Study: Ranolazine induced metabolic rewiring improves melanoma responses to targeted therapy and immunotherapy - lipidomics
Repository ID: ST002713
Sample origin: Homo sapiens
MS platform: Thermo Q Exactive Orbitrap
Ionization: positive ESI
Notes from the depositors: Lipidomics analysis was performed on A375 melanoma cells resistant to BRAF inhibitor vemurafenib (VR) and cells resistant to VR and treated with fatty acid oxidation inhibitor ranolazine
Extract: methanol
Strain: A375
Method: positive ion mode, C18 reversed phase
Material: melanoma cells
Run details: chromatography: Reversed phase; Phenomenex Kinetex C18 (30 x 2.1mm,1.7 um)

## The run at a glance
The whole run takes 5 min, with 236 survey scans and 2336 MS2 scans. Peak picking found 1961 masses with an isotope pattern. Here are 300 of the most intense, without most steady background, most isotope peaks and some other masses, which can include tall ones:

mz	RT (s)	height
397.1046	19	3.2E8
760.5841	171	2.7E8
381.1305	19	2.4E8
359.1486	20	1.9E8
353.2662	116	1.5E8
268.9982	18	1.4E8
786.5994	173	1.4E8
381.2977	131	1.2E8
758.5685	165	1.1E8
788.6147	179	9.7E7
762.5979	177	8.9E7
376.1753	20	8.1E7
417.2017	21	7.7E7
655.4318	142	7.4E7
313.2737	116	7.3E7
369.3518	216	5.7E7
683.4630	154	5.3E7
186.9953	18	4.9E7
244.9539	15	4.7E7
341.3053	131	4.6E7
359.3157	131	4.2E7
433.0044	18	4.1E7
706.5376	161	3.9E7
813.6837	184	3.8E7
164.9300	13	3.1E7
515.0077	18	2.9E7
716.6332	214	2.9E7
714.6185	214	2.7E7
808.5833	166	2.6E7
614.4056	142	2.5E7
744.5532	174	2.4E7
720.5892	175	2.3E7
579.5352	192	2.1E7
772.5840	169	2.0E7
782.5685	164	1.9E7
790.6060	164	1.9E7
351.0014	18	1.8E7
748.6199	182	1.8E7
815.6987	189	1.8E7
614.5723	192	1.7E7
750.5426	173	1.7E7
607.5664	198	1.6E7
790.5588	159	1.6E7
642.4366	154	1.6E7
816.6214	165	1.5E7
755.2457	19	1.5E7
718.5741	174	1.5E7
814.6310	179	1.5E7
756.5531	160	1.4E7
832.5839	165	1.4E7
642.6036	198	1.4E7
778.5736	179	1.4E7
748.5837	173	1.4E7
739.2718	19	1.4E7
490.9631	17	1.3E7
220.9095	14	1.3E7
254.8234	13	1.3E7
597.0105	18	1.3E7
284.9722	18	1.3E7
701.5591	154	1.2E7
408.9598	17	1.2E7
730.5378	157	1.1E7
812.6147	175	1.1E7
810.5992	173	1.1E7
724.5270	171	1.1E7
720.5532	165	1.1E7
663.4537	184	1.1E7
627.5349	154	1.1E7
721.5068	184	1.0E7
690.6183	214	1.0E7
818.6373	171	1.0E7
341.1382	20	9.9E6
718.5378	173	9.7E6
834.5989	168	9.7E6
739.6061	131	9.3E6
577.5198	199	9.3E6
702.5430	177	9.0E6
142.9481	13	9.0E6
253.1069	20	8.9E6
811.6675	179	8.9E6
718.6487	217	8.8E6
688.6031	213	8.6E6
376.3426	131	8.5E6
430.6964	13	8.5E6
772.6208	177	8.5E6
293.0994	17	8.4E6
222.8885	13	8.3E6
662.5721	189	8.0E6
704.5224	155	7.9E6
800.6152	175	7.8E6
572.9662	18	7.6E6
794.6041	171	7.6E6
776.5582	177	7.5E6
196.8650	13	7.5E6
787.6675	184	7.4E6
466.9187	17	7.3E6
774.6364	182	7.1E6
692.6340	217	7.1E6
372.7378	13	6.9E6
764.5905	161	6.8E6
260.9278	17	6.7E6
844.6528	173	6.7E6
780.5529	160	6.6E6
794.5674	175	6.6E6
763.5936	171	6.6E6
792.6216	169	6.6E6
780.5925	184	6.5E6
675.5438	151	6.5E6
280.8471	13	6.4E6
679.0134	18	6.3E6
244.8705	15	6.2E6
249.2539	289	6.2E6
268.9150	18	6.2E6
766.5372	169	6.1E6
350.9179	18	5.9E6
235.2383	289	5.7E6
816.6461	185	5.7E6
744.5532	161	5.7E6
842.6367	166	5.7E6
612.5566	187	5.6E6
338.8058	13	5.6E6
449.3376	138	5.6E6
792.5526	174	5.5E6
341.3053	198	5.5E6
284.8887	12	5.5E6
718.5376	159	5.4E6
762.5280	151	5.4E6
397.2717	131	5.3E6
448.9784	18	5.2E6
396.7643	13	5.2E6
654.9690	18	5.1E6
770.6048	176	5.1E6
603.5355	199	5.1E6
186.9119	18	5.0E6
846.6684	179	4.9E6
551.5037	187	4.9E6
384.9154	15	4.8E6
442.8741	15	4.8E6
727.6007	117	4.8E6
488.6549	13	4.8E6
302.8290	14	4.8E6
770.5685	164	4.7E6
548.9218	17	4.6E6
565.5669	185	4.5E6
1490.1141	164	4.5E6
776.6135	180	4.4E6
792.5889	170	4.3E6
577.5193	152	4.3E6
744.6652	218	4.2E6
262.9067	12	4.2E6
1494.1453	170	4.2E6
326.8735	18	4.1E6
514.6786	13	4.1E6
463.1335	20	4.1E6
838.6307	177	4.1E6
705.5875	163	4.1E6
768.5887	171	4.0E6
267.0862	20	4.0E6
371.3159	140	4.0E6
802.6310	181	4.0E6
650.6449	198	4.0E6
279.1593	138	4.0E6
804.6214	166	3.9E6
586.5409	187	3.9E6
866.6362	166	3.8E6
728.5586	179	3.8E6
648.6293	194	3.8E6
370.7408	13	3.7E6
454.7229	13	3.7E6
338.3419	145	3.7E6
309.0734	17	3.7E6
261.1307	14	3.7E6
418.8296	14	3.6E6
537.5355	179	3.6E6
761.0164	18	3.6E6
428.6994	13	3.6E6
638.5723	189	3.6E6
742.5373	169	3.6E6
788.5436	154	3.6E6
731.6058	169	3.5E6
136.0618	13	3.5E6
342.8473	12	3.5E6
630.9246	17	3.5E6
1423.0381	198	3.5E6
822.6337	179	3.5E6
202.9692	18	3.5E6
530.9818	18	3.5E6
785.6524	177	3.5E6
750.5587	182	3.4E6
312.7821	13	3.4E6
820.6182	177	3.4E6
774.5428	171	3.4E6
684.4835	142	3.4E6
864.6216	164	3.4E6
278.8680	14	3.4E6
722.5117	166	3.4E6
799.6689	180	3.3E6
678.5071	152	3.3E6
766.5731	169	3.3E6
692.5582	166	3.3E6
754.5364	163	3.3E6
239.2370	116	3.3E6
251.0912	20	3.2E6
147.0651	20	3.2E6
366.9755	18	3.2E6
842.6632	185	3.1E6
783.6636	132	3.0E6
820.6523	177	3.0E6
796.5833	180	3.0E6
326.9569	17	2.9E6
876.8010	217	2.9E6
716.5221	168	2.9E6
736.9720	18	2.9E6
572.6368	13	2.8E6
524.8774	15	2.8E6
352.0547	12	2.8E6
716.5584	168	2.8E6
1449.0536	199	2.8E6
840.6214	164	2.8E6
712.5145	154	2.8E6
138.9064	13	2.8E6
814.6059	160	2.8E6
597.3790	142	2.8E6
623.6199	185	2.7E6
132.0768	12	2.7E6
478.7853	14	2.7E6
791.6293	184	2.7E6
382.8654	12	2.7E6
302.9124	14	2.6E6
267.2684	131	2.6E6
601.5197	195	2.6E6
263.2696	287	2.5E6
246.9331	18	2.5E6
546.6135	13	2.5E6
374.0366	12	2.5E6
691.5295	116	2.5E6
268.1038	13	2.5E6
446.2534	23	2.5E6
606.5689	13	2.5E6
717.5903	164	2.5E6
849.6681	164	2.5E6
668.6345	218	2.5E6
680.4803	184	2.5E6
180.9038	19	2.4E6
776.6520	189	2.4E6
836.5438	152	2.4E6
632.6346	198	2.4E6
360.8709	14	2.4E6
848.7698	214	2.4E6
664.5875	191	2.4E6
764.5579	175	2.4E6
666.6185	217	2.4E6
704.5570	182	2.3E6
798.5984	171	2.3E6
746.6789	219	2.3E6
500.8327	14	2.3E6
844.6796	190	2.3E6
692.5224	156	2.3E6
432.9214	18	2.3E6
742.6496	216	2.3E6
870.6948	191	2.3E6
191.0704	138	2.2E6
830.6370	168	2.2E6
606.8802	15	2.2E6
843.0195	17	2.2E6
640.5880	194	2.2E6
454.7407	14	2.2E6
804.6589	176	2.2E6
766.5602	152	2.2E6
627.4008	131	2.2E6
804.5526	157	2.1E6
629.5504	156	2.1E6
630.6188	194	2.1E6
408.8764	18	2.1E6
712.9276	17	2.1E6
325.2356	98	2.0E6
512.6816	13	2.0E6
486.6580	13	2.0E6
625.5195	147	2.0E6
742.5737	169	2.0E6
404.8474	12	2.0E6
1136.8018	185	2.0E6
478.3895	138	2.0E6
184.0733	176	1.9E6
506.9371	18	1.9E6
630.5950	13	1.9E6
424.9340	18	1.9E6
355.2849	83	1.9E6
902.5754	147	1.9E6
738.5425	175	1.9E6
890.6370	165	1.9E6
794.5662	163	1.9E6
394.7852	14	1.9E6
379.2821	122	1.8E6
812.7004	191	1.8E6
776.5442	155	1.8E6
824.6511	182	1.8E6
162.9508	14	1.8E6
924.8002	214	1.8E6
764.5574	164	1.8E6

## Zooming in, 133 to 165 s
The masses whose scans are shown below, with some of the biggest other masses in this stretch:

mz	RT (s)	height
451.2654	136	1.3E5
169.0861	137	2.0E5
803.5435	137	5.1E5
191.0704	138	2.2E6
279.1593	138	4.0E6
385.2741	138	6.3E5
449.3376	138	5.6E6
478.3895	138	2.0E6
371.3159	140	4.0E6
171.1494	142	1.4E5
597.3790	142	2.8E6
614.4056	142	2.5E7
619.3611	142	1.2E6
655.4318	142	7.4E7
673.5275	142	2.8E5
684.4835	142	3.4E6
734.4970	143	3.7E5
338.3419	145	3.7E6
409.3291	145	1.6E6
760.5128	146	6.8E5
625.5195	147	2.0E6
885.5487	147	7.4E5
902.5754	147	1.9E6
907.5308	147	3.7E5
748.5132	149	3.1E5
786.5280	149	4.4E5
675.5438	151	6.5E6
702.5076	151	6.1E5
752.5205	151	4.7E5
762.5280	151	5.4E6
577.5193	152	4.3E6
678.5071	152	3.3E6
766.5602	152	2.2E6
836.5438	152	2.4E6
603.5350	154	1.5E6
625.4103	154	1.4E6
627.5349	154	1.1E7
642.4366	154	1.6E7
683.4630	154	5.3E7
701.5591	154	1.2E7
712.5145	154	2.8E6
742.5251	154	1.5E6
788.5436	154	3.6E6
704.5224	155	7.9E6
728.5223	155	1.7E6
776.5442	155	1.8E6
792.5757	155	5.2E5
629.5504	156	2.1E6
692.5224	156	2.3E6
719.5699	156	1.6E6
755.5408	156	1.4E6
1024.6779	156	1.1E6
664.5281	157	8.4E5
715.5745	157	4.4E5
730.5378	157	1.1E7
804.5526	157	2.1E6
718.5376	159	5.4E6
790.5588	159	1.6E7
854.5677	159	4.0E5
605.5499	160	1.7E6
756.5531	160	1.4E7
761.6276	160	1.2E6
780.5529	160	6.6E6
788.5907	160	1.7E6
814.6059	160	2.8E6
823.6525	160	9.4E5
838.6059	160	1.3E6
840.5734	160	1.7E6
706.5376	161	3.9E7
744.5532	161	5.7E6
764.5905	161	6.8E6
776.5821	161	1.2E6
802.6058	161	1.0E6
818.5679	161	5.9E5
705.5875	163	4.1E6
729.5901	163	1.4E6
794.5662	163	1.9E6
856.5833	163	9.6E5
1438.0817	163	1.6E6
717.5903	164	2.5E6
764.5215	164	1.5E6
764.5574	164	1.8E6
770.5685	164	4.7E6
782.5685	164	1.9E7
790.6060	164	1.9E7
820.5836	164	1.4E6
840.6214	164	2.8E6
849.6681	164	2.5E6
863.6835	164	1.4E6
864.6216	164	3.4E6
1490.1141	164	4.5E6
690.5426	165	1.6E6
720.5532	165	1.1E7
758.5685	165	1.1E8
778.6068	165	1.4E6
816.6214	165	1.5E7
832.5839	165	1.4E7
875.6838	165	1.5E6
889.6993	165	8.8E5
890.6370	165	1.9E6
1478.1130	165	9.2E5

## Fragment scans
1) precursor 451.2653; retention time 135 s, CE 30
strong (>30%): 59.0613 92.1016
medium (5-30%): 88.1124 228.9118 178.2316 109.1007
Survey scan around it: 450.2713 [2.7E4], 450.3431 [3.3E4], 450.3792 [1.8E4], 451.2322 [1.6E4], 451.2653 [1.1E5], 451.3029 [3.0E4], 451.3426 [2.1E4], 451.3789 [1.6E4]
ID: Fragments with one fitting formula: 88.1124 C5H14N+, 59.0613 C2H7N2+.

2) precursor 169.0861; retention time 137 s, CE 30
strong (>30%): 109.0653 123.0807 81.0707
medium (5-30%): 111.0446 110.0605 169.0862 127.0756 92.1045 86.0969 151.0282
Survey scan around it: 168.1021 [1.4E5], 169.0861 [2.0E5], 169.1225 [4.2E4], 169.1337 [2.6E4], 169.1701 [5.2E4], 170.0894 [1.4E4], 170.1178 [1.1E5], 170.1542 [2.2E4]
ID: The ion is C9H13O3+.
Peaks: m/z 169.0862 precursor; m/z 127.0756 C7H11O2+ (C2H2O lost); m/z 123.0807 C8H11O+ (CH2O2 lost); m/z 111.0446 C6H7O2+ (C3H6O lost); m/z 109.0653 C7H9O+ (C2H4O2 lost); m/z 81.0707 C6H9+ (C3H4O3 lost)

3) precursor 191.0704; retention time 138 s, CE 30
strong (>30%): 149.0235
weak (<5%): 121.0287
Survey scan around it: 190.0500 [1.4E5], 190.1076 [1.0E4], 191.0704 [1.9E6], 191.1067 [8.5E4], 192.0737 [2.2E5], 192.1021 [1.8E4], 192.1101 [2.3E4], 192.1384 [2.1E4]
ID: The ion is C11H11O3+.
Candidates for C11H12O4 [M+H-H2O]+, with the chance of each: 2-propoxycarbonylbenzoic acid, CCCOC(=O)c1ccccc1C(=O)O: 0.40; something else: 0.60
Peaks: m/z 149.0235 C8H5O3+ (C3H6 lost)

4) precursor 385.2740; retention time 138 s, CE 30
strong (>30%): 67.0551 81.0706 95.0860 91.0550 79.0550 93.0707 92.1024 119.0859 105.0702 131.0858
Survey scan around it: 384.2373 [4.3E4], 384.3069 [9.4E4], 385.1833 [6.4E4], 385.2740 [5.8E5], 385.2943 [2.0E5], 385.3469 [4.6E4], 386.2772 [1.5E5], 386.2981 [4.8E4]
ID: The ion is C25H37O3+.
Peaks: m/z 131.0858 C10H11+; m/z 119.0859 C9H11+; m/z 105.0702 C8H9+; m/z 95.0860 C7H11+; m/z 93.0707 C7H9+; m/z 91.0550 C7H7+; m/z 81.0706 C6H9+; m/z 79.0550 C6H7+; m/z 67.0551 C5H7+

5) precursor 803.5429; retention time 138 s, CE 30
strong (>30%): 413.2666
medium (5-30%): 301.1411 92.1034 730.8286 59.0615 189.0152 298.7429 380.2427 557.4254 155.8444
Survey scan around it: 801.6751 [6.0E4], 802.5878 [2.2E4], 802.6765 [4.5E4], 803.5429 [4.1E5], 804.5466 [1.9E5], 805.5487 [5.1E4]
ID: Best ion formula, uncertain: C48H76NaO8+.

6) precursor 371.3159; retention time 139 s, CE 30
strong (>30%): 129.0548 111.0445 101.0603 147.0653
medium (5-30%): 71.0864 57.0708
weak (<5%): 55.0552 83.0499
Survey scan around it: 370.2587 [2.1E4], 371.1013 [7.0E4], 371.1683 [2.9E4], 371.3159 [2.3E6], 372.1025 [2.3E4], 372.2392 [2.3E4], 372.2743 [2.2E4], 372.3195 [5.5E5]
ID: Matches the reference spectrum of Di(2-ethylhexyl) adipate. Formula C22H42O4, ion [M+H]+, structure C(CCCC(=O)OCC(CC)CCCC)C(=O)OCC(CC)CCCC. Stereochemistry is not determined.
Peaks: m/z 147.0653 C6H11O4+; m/z 129.0548 C6H9O3+; m/z 111.0445 C6H7O2+; m/z 101.0603 C5H9O2+; m/z 83.0499 C5H7O+; m/z 71.0864 C5H11+; m/z 57.0708 C4H9+ (piece *CCCC); m/z 55.0552 C4H7+

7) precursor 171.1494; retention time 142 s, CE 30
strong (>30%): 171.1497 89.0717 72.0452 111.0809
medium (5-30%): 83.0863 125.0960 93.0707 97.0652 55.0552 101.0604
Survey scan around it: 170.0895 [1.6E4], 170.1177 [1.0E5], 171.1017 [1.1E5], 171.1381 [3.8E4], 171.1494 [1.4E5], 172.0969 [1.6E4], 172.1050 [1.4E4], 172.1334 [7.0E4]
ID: C9H19N2O+; most likely C9H18N2O as [M+H]+. No structure assigned.
Candidates for C9H18N2O [M+H]+, with the chance of each: 3-Cyclohexyl-1,1-dimethylurea, CN(C)C(=O)NC1CCCCC1: 0.22; something else: 0.78
Peaks: m/z 171.1497 precursor; m/z 125.0960 C8H13O+ (CH6N2 lost); m/z 111.0809 C7H11O+ (C2H8N2 lost); m/z 97.0652 C6H9O+ (C3H10N2 lost); m/z 93.0707 C7H9+; m/z 89.0717 C3H9N2O+ (C6H10 lost); m/z 83.0863 C6H11+ (C3H8N2O lost); m/z 72.0452 C3H6NO+ (C6H13N lost); m/z 55.0552 C4H7+

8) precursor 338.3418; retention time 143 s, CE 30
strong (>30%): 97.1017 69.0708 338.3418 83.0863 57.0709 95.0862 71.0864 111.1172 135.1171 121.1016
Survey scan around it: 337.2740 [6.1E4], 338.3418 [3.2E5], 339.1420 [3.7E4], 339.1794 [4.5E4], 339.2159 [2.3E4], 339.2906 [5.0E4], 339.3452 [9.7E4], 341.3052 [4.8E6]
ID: [M+H]+ of FA 22:1 amide, C22H43NO; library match, given at the level the spectrum supports. Double-bond position and branching are not determined.
Peaks: m/z 338.3418 precursor; m/z 135.1171 C10H15+; m/z 121.1016 C9H13+; m/z 111.1172 C8H15+; m/z 97.1017 C7H13+; m/z 95.0862 C7H11+; m/z 83.0863 C6H11+; m/z 71.0864 C5H11+; m/z 69.0708 C5H9+; m/z 57.0709 C4H9+

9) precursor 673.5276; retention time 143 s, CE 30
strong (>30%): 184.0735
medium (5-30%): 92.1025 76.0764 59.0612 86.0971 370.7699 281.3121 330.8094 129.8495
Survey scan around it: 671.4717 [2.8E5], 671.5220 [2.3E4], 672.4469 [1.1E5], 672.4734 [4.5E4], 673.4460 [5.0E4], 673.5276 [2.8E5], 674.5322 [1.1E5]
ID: SM 32:2;O2, C37H73N2O6P, [M+H]+; sphingomyelin by its class-specific fragments. Sum composition; the individual chains are not resolved.
Peaks: m/z 184.0735 C5H15NO4P+; m/z 86.0971 C5H12N+; m/z 76.0764 C3H10NO+; m/z 59.0612 C2H7N2+

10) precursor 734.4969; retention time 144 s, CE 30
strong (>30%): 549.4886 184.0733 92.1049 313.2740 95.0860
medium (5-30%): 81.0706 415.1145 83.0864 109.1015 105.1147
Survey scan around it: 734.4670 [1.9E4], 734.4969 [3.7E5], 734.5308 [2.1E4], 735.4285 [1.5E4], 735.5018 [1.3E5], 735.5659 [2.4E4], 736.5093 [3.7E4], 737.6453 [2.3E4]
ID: Lipid: PS 32:1 (C38H72NO10P, [M+H]+).
Peaks: m/z 549.4886 C35H65O4+; m/z 109.1015 C8H13+; m/z 95.0860 C7H11+; m/z 83.0864 C6H11+; m/z 81.0706 C6H9+

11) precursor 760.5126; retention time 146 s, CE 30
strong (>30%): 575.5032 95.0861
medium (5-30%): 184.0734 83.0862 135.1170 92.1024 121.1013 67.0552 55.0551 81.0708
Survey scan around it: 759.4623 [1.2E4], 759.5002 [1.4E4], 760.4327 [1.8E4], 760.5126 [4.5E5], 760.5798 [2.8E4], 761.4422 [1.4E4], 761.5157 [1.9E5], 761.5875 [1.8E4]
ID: PS 34:2, C40H74NO10P, [M+H]+; phosphatidylserine by its class-specific fragments.
Peaks: m/z 135.1170 C10H15+; m/z 121.1013 C9H13+; m/z 95.0861 C7H11+; m/z 83.0862 C6H11+; m/z 81.0708 C6H9+; m/z 67.0552 C5H7+; m/z 55.0551 C4H7+

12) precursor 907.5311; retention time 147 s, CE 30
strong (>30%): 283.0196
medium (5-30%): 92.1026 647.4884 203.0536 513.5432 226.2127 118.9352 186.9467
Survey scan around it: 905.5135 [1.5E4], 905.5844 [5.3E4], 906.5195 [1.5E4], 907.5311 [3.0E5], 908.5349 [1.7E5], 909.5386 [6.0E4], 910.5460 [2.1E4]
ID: C47H81NaO13P+; most likely C47H81O13P as [M+Na]+. No structure assigned.
Peaks: m/z 647.4884 C37H68NaO7+; m/z 513.5432 C37H69+; m/z 283.0196 C6H13NaO9P+; m/z 203.0536 C6H12NaO6+

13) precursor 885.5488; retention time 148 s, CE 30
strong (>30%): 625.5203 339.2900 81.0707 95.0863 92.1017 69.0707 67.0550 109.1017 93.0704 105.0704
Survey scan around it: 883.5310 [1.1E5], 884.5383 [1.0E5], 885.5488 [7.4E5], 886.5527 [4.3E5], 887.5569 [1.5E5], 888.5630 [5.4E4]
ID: Elutes with scan 12, and the two masses fit one molecule, C47H81O13P, as [M+Na]+ there and [M+H]+ here. So this ion is probably C47H82O13P+.
Peaks: m/z 339.2900 C21H39O3+; m/z 109.1017 C8H13+; m/z 105.0704 C8H9+; m/z 95.0863 C7H11+; m/z 93.0704 C7H9+; m/z 81.0707 C6H9+; m/z 69.0707 C5H9+; m/z 67.0550 C5H7+

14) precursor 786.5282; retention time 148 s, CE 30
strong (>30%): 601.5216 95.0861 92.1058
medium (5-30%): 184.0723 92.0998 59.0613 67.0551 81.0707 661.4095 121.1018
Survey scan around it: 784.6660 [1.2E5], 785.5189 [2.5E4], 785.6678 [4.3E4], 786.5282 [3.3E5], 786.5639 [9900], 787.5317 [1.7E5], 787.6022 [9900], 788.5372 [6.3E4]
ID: PS 36:3, C42H76NO10P, [M+H]+; phosphatidylserine by its class-specific fragments. Only the total of carbons and double bonds is known.
Peaks: m/z 661.4095 C34H62O10P+; m/z 601.5216 C39H69O4+; m/z 121.1018 C9H13+; m/z 95.0861 C7H11+; m/z 81.0707 C6H9+; m/z 67.0551 C5H7+

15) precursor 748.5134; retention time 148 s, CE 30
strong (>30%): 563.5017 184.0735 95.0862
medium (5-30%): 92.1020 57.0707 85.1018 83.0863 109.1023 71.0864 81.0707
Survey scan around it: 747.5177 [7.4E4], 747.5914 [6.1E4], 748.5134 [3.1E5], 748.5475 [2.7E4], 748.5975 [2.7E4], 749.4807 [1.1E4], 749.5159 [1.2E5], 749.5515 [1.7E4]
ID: The ion is C39H75NO10P+.

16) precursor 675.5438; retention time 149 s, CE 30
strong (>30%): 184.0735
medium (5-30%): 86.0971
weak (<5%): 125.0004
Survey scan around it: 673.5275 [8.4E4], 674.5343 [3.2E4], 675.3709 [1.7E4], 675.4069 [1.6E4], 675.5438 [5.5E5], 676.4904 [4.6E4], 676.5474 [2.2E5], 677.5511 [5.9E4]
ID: Fragments are those of a sphingomyelin. Mass fits SM 32:1;O2, C37H75N2O6P, as [M+H]+.
Peaks: m/z 184.0735 C5H15NO4P+; m/z 86.0971 C5H12N+

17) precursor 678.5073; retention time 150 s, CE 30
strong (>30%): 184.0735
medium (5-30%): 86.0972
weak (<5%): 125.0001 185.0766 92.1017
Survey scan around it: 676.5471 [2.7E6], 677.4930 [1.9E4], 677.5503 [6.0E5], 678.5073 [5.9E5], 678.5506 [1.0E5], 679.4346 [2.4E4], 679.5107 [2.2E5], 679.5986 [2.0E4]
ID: Level 3: PC 28:0 | C36H72NO8P | [M+H]+. Sum composition; the individual chains are not resolved.
Peaks: m/z 184.0735 C5H15NO4P+; m/z 86.0972 C5H12N+

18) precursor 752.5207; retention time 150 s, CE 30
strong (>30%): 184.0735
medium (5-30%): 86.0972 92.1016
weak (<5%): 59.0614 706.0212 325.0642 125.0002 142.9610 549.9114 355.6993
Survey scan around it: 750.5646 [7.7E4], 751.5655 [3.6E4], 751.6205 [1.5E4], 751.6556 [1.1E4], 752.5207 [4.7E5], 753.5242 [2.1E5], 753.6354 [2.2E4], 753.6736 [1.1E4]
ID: The ion is C40H76NNaO8P+. Likely class: Glycerophospholipids. This ion alone may not settle the call.
Peaks: m/z 86.0972 C5H12N+

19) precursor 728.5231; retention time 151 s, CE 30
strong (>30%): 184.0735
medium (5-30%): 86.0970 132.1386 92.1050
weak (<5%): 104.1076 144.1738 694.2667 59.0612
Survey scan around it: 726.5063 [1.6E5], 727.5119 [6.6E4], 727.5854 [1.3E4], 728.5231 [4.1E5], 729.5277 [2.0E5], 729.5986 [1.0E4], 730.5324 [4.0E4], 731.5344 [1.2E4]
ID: PC 32:3, C40H74NO8P, [M+H]+; phosphatidylcholine by its class-specific fragments. Sum composition; the individual chains are not resolved.
Peaks: m/z 184.0735 C5H15NO4P+; m/z 132.1386 C7H18NO+; m/z 86.0970 C5H12N+

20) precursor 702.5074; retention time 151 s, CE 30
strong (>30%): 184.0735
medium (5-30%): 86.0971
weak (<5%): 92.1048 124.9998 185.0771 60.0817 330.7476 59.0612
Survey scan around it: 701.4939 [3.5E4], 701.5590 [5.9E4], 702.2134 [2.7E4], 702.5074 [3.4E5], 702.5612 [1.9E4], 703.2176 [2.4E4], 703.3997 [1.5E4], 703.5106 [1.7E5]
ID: Level 3: PC 30:2 | C38H72NO8P | [M+H]+.
Peaks: m/z 184.0735 C5H15NO4P+; m/z 86.0971 C5H12N+

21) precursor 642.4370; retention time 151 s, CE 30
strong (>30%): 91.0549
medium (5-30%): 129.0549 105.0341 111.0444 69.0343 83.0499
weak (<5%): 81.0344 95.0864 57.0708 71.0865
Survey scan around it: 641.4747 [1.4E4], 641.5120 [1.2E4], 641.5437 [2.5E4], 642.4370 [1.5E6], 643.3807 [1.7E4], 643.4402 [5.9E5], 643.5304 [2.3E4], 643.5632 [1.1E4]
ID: C38H60NO7+; most likely C38H56O7 as [M+NH4]+. No structure assigned.
Candidates for C38H56O7 [M+NH4]+, with the chance of each: CCCCCCCCCCCCCCCCCC(=O)OCC(O)C1OC(c2ccccc2)OC2COC(c3ccccc3)OC21: 0.12; CC(C)CCCCCCCCCCCCCCC(=O)OCC(O)C1OC(c2ccccc2)OC2COC(c3ccccc3)OC21: 0.04; something else: 0.84
Peaks: m/z 129.0549 C6H9O3+; m/z 111.0444 C6H7O2+; m/z 105.0341 C7H5O+; m/z 95.0864 C7H11+; m/z 91.0549 C7H7+; m/z 83.0499 C5H7O+; m/z 81.0344 C5H5O+; m/z 71.0865 C5H11+; m/z 69.0343 C4H5O+; m/z 57.0708 C4H9+

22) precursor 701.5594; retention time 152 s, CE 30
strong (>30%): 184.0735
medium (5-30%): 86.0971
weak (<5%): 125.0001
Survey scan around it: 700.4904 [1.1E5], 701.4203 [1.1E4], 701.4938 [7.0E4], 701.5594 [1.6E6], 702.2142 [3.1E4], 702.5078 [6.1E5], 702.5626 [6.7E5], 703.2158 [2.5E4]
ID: Lipid: SM 34:2;O2 (C39H77N2O6P, [M+H]+). Sum composition; the individual chains are not resolved.
Peaks: m/z 184.0735 C5H15NO4P+; m/z 86.0971 C5H12N+

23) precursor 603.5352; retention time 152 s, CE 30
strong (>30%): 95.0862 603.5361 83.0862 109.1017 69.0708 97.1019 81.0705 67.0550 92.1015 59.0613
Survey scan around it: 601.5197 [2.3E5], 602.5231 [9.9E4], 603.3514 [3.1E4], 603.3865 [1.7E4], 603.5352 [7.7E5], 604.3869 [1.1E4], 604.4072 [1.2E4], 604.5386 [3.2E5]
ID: C39H71O4+; most likely C39H72O5 as [M+H-H2O]+. No structure assigned.
Peaks: m/z 603.5361 precursor; m/z 109.1017 C8H13+; m/z 97.1019 C7H13+; m/z 95.0862 C7H11+; m/z 83.0862 C6H11+; m/z 81.0705 C6H9+; m/z 69.0708 C5H9+; m/z 67.0550 C5H7+

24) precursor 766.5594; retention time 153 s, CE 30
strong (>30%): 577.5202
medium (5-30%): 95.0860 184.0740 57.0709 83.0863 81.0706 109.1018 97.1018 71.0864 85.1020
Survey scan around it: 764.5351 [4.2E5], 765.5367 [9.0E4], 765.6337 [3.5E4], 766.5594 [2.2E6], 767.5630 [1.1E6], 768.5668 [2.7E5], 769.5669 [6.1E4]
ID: Level 3: PG 34:1 | C40H77O10P | [M+NH4]+.
Peaks: m/z 577.5202 C37H69O4+; m/z 109.1018 C8H13+; m/z 97.1018 C7H13+; m/z 95.0860 C7H11+; m/z 85.1020 C6H13+; m/z 83.0863 C6H11+; m/z 81.0706 C6H9+; m/z 71.0864 C5H11+; m/z 57.0709 C4H9+

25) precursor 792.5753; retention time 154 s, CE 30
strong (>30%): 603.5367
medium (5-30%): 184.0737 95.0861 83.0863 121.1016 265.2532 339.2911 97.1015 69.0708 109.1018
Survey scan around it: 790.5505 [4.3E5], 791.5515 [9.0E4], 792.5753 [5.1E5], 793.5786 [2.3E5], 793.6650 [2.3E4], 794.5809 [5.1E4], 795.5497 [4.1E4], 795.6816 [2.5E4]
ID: The ion is C42H83NO10P+.
Peaks: m/z 603.5367 C39H71O4+; m/z 339.2911 C21H39O3+; m/z 265.2532 C18H33O+; m/z 184.0737 C5H15NO4P+; m/z 121.1016 C9H13+; m/z 109.1018 C8H13+; m/z 97.1015 C7H13+; m/z 95.0861 C7H11+; m/z 83.0863 C6H11+; m/z 69.0708 C5H9+

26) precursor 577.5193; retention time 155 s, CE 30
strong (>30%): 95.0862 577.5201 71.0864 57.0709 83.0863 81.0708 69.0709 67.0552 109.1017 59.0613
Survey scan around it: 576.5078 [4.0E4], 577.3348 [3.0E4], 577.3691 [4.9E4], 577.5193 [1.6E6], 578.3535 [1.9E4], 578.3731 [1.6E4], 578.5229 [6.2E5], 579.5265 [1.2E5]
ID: Elutes with scan 24, whose fragments include this mass, so it may be a piece formed before the scan. From this scan alone: The ion is C37H69O4+. Likely class: Glycerolipids.
Peaks: m/z 577.5201 precursor; m/z 109.1017 C8H13+; m/z 95.0862 C7H11+; m/z 83.0863 C6H11+; m/z 81.0708 C6H9+; m/z 71.0864 C5H11+; m/z 69.0709 C5H9+; m/z 67.0552 C5H7+; m/z 57.0709 C4H9+

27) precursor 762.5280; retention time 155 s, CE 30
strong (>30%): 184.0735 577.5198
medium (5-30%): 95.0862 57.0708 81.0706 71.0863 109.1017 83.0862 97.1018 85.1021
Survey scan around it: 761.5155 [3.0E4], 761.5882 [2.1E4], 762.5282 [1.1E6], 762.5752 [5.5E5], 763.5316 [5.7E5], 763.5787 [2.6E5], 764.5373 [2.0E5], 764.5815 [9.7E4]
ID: Fragments are those of a phosphatidylserine. Mass fits PS 34:1, C40H76NO10P, as [M+H]+.
Peaks: m/z 109.1017 C8H13+; m/z 97.1018 C7H13+; m/z 95.0862 C7H11+; m/z 85.1021 C6H13+; m/z 83.0862 C6H11+; m/z 81.0706 C6H9+; m/z 71.0863 C5H11+; m/z 57.0708 C4H9+

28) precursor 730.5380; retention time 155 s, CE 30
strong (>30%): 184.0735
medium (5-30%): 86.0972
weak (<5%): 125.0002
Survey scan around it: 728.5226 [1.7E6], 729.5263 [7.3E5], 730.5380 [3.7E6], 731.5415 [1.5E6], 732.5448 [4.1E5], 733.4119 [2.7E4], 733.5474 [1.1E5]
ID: phosphatidylcholine; PC 32:2; C40H76NO8P; [M+H]+. Sum composition; the individual chains are not resolved.
Peaks: m/z 184.0735 C5H15NO4P+; m/z 86.0972 C5H12N+

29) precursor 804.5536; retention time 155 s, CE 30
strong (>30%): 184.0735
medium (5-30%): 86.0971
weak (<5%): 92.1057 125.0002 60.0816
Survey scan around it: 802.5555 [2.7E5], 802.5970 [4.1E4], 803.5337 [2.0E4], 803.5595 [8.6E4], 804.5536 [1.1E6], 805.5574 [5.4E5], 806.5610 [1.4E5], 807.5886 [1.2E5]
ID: [M+H]+ of PC 38:7, C46H78NO8P (rule-based lipid annotation).
Peaks: m/z 184.0735 C5H15NO4P+; m/z 86.0971 C5H12N+

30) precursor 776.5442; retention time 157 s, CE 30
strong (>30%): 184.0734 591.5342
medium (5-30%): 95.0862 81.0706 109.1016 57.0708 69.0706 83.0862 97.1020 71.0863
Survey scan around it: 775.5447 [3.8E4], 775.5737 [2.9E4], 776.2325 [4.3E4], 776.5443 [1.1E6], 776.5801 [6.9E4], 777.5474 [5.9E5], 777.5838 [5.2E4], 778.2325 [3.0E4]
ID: phosphatidylserine; PS 35:1; C41H78NO10P; [M+H]+. Sum composition; the individual chains are not resolved.
Peaks: m/z 109.1016 C8H13+; m/z 97.1020 C7H13+; m/z 95.0862 C7H11+; m/z 83.0862 C6H11+; m/z 81.0706 C6H9+; m/z 71.0863 C5H11+; m/z 69.0706 C5H9+; m/z 57.0708 C4H9+

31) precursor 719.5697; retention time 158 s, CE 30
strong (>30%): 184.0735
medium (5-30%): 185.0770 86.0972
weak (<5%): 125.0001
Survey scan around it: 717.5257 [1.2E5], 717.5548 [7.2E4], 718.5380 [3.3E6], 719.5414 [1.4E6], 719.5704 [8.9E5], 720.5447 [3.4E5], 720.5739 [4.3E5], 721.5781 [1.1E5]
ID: C39H80N2O7P+; most likely C39H79N2O7P as [M+H]+. No structure assigned.
Peaks: m/z 184.0735 C5H15NO4P+; m/z 86.0972 C5H12N+

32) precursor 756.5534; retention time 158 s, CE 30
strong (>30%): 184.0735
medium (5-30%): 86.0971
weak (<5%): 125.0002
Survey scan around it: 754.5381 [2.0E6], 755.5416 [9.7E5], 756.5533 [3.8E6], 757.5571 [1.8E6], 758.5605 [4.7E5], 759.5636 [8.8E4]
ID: Lipid: PC 34:3 (C42H78NO8P, [M+H]+).
Peaks: m/z 184.0735 C5H15NO4P+; m/z 86.0971 C5H12N+

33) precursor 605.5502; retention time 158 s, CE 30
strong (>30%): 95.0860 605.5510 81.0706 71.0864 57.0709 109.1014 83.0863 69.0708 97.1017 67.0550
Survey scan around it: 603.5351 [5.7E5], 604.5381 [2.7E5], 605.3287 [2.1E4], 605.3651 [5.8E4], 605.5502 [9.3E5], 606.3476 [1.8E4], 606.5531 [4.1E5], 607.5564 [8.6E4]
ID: C39H73O4+; most likely C39H74O5 as [M+H-H2O]+. No structure assigned. Likely class: Glycerolipids.
Peaks: m/z 605.5510 precursor; m/z 109.1014 C8H13+; m/z 97.1017 C7H13+; m/z 95.0860 C7H11+; m/z 83.0863 C6H11+; m/z 81.0706 C6H9+; m/z 71.0864 C5H11+; m/z 69.0708 C5H9+; m/z 67.0550 C5H7+; m/z 57.0709 C4H9+

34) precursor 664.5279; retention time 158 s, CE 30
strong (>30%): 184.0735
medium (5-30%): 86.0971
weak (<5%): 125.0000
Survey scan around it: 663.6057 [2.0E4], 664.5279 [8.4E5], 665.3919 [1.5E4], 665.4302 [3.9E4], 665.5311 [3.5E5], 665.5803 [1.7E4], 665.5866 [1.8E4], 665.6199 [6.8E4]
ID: [M+H]+ of PC O-28:0, C36H74NO7P (rule-based lipid annotation).
Peaks: m/z 184.0735 C5H15NO4P+; m/z 86.0971 C5H12N+

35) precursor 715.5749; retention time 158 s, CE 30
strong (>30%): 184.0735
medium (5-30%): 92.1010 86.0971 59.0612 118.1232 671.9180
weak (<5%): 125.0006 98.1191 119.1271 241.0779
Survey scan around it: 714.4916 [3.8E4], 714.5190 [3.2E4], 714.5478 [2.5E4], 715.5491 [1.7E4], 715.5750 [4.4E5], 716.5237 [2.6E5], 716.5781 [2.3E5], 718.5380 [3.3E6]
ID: Level 3: SM 35:2;O2 | C40H79N2O6P | [M+H]+. Only the total of carbons and double bonds is known.
Peaks: m/z 184.0735 C5H15NO4P+; m/z 125.0006 C2H6O4P+; m/z 118.1232 C6H16NO+; m/z 86.0971 C5H12N+; m/z 59.0612 C2H7N2+

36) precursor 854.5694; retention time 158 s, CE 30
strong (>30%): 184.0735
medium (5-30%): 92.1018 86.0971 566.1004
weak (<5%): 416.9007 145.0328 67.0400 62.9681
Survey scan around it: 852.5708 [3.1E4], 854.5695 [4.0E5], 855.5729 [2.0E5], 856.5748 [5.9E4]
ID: phosphatidylcholine; PC 42:10; C50H80NO8P; [M+H]+. Sum composition; the individual chains are not resolved.
Peaks: m/z 184.0735 C5H15NO4P+; m/z 86.0971 C5H12N+

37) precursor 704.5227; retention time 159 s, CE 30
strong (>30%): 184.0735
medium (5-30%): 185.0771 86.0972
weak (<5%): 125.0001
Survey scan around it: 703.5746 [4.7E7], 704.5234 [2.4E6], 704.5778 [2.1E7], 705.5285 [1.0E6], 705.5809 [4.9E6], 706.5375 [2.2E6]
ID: C38H75NO8P+; most likely C38H74NO8P as [M+H]+. No structure assigned.
Peaks: m/z 184.0735 C5H15NO4P+; m/z 86.0972 C5H12N+

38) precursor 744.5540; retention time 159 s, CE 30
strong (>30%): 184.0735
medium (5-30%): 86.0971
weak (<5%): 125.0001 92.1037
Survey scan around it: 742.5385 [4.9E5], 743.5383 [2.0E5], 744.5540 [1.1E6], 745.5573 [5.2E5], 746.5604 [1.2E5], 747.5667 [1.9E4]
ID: The ion is C41H79NO8P+. Likely class: Glycerophospholipids.
Peaks: m/z 184.0735 C5H15NO4P+; m/z 86.0971 C5H12N+

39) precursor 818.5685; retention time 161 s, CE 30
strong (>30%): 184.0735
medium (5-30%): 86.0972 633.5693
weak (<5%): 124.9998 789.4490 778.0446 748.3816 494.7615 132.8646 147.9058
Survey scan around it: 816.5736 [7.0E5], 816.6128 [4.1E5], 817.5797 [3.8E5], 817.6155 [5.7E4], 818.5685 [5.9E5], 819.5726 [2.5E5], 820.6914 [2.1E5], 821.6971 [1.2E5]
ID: The ion is C47H81NO8P+.
Peaks: m/z 184.0735 C5H15NO4P+; m/z 86.0972 C5H12N+

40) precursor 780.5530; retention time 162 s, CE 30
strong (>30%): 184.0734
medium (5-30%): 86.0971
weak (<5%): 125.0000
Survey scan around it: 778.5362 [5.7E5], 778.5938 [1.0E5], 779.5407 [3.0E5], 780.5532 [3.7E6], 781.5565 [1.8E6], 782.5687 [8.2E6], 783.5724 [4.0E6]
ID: Level 3: PC 36:5 | C44H78NO8P | [M+H]+. Sum composition; the individual chains are not resolved.
Peaks: m/z 184.0734 C5H15NO4P+; m/z 86.0971 C5H12N+

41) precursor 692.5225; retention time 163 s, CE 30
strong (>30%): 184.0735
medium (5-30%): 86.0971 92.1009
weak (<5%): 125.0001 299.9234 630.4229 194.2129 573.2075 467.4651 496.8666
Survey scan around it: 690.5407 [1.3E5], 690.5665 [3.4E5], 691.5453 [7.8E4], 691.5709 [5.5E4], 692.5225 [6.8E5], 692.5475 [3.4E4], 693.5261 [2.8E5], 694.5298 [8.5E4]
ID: Level 3: PC 29:0 | C37H74NO8P | [M+H]+. Sum composition; the individual chains are not resolved.
Peaks: m/z 184.0735 C5H15NO4P+; m/z 86.0971 C5H12N+

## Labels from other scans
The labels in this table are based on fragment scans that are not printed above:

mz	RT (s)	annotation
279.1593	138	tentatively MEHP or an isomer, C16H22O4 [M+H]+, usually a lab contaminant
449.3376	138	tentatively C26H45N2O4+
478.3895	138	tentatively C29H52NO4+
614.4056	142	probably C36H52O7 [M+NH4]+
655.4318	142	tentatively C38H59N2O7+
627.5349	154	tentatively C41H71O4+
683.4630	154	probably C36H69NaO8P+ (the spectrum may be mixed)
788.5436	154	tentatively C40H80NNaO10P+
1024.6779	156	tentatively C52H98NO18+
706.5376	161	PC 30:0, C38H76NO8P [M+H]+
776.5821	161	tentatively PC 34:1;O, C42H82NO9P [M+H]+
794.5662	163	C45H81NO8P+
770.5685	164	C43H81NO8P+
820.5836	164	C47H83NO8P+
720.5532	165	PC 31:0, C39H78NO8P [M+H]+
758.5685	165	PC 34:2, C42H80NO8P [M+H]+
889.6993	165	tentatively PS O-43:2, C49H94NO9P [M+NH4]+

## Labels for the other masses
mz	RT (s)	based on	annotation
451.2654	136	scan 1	unassigned
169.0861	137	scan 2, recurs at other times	C9H13O3+ (perhaps background, or a peak's tail)
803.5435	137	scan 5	tentatively C48H76NaO8+
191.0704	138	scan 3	C11H11O3+
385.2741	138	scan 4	C25H37O3+
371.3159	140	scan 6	putatively Di(2-ethylhexyl) adipate, C22H42O4 [M+H]+, usually a lab contaminant
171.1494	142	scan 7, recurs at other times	probably C9H18N2O [M+H]+ (perhaps background, or a peak's tail)
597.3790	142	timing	probably [M+H]+ of the molecule that gives 614.4056 (C36H52O7)
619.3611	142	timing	probably [M+Na]+ of the molecule that gives 614.4056 (C36H52O7)
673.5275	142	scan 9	SM 32:2;O2, C37H73N2O6P [M+H]+
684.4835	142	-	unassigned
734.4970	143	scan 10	PS 32:1, C38H72NO10P [M+H]+
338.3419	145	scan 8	putatively FA 22:1 amide, C22H43NO [M+H]+, usually a lab contaminant
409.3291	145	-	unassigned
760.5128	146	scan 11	PS 34:2, C40H74NO10P [M+H]+
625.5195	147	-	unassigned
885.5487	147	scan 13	probably C47H81O13P [M+H]+
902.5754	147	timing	probably [M+NH4]+ of the molecule that gives 885.5487 (C47H81O13P)
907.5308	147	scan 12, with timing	probably [M+Na]+ of the molecule that gives 885.5487 (C47H81O13P)
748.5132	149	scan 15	probably C39H75NO10P+
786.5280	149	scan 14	PS 36:3, C42H76NO10P [M+H]+
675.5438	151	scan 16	SM 32:1;O2, C37H75N2O6P [M+H]+
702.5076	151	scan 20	PC 30:2, C38H72NO8P [M+H]+
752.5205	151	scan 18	probably C40H76NNaO8P+
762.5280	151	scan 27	PS 34:1, C40H76NO10P [M+H]+
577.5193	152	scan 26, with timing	C37H69O4+, probably an in-source fragment of the molecule that gives 766.5602 (PG 34:1 or its isomer BMP)
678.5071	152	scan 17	PC 28:0, C36H72NO8P [M+H]+
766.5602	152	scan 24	PG 34:1 or its isomer BMP, C40H77O10P [M+NH4]+
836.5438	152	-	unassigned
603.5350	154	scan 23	probably C39H72O5 [M+H-H2O]+
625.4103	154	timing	probably [M+H]+ of the molecule that gives 642.4366 (C38H56O7)
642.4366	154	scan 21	probably C38H56O7 [M+NH4]+
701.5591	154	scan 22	SM 34:2;O2, C39H77N2O6P [M+H]+
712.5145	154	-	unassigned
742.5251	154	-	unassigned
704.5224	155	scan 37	probably C38H74NO8P [M+H]+
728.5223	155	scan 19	PC 32:3, C40H74NO8P [M+H]+
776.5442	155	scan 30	PS 35:1, C41H78NO10P [M+H]+
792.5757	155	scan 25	C42H83NO10P+
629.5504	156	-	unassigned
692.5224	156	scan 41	PC 29:0, C37H74NO8P [M+H]+
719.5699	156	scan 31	probably C39H79N2O7P [M+H]+
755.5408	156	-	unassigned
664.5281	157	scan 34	PC O-28:0, C36H74NO7P [M+H]+
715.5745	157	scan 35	SM 35:2;O2, C40H79N2O6P [M+H]+
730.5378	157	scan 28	PC 32:2, C40H76NO8P [M+H]+
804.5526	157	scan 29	PC 38:7, C46H78NO8P [M+H]+
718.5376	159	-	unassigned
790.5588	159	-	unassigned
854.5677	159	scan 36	PC 42:10, C50H80NO8P [M+H]+
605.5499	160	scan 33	probably C39H74O5 [M+H-H2O]+
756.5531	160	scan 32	PC 34:3, C42H78NO8P [M+H]+
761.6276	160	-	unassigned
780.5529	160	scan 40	PC 36:5, C44H78NO8P [M+H]+
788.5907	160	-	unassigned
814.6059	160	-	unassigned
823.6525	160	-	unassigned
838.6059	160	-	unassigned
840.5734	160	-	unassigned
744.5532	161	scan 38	C41H79NO8P+
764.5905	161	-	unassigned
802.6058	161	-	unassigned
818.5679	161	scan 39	C47H81NO8P+
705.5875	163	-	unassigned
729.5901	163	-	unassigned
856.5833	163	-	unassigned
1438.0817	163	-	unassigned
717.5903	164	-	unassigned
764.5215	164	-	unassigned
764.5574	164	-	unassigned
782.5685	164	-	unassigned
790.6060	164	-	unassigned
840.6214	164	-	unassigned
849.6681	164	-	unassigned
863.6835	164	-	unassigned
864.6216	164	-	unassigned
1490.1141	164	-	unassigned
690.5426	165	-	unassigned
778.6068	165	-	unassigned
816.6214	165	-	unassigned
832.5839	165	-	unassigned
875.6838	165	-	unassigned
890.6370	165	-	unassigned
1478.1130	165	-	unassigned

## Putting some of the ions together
- At 142 s, 3 masses probably come from one molecule, C36H52O7: 614.4056 [M+NH4]+, 597.3790 [M+H]+ and 619.3611 [M+Na]+.
- At 147 s, 3 masses probably come from one molecule, C47H81O13P: 885.5487 [M+H]+, 907.5308 [M+Na]+ and 902.5754 [M+NH4]+.
- At 152 s, 2 masses probably come from one molecule, PG 34:1 or its isomer BMP (C40H77O10P): 766.5602 [M+NH4]+ and 577.5193 fragment.
- At 154 s, 2 masses probably come from one molecule, C38H56O7: 642.4366 [M+NH4]+ and 625.4103 [M+H]+.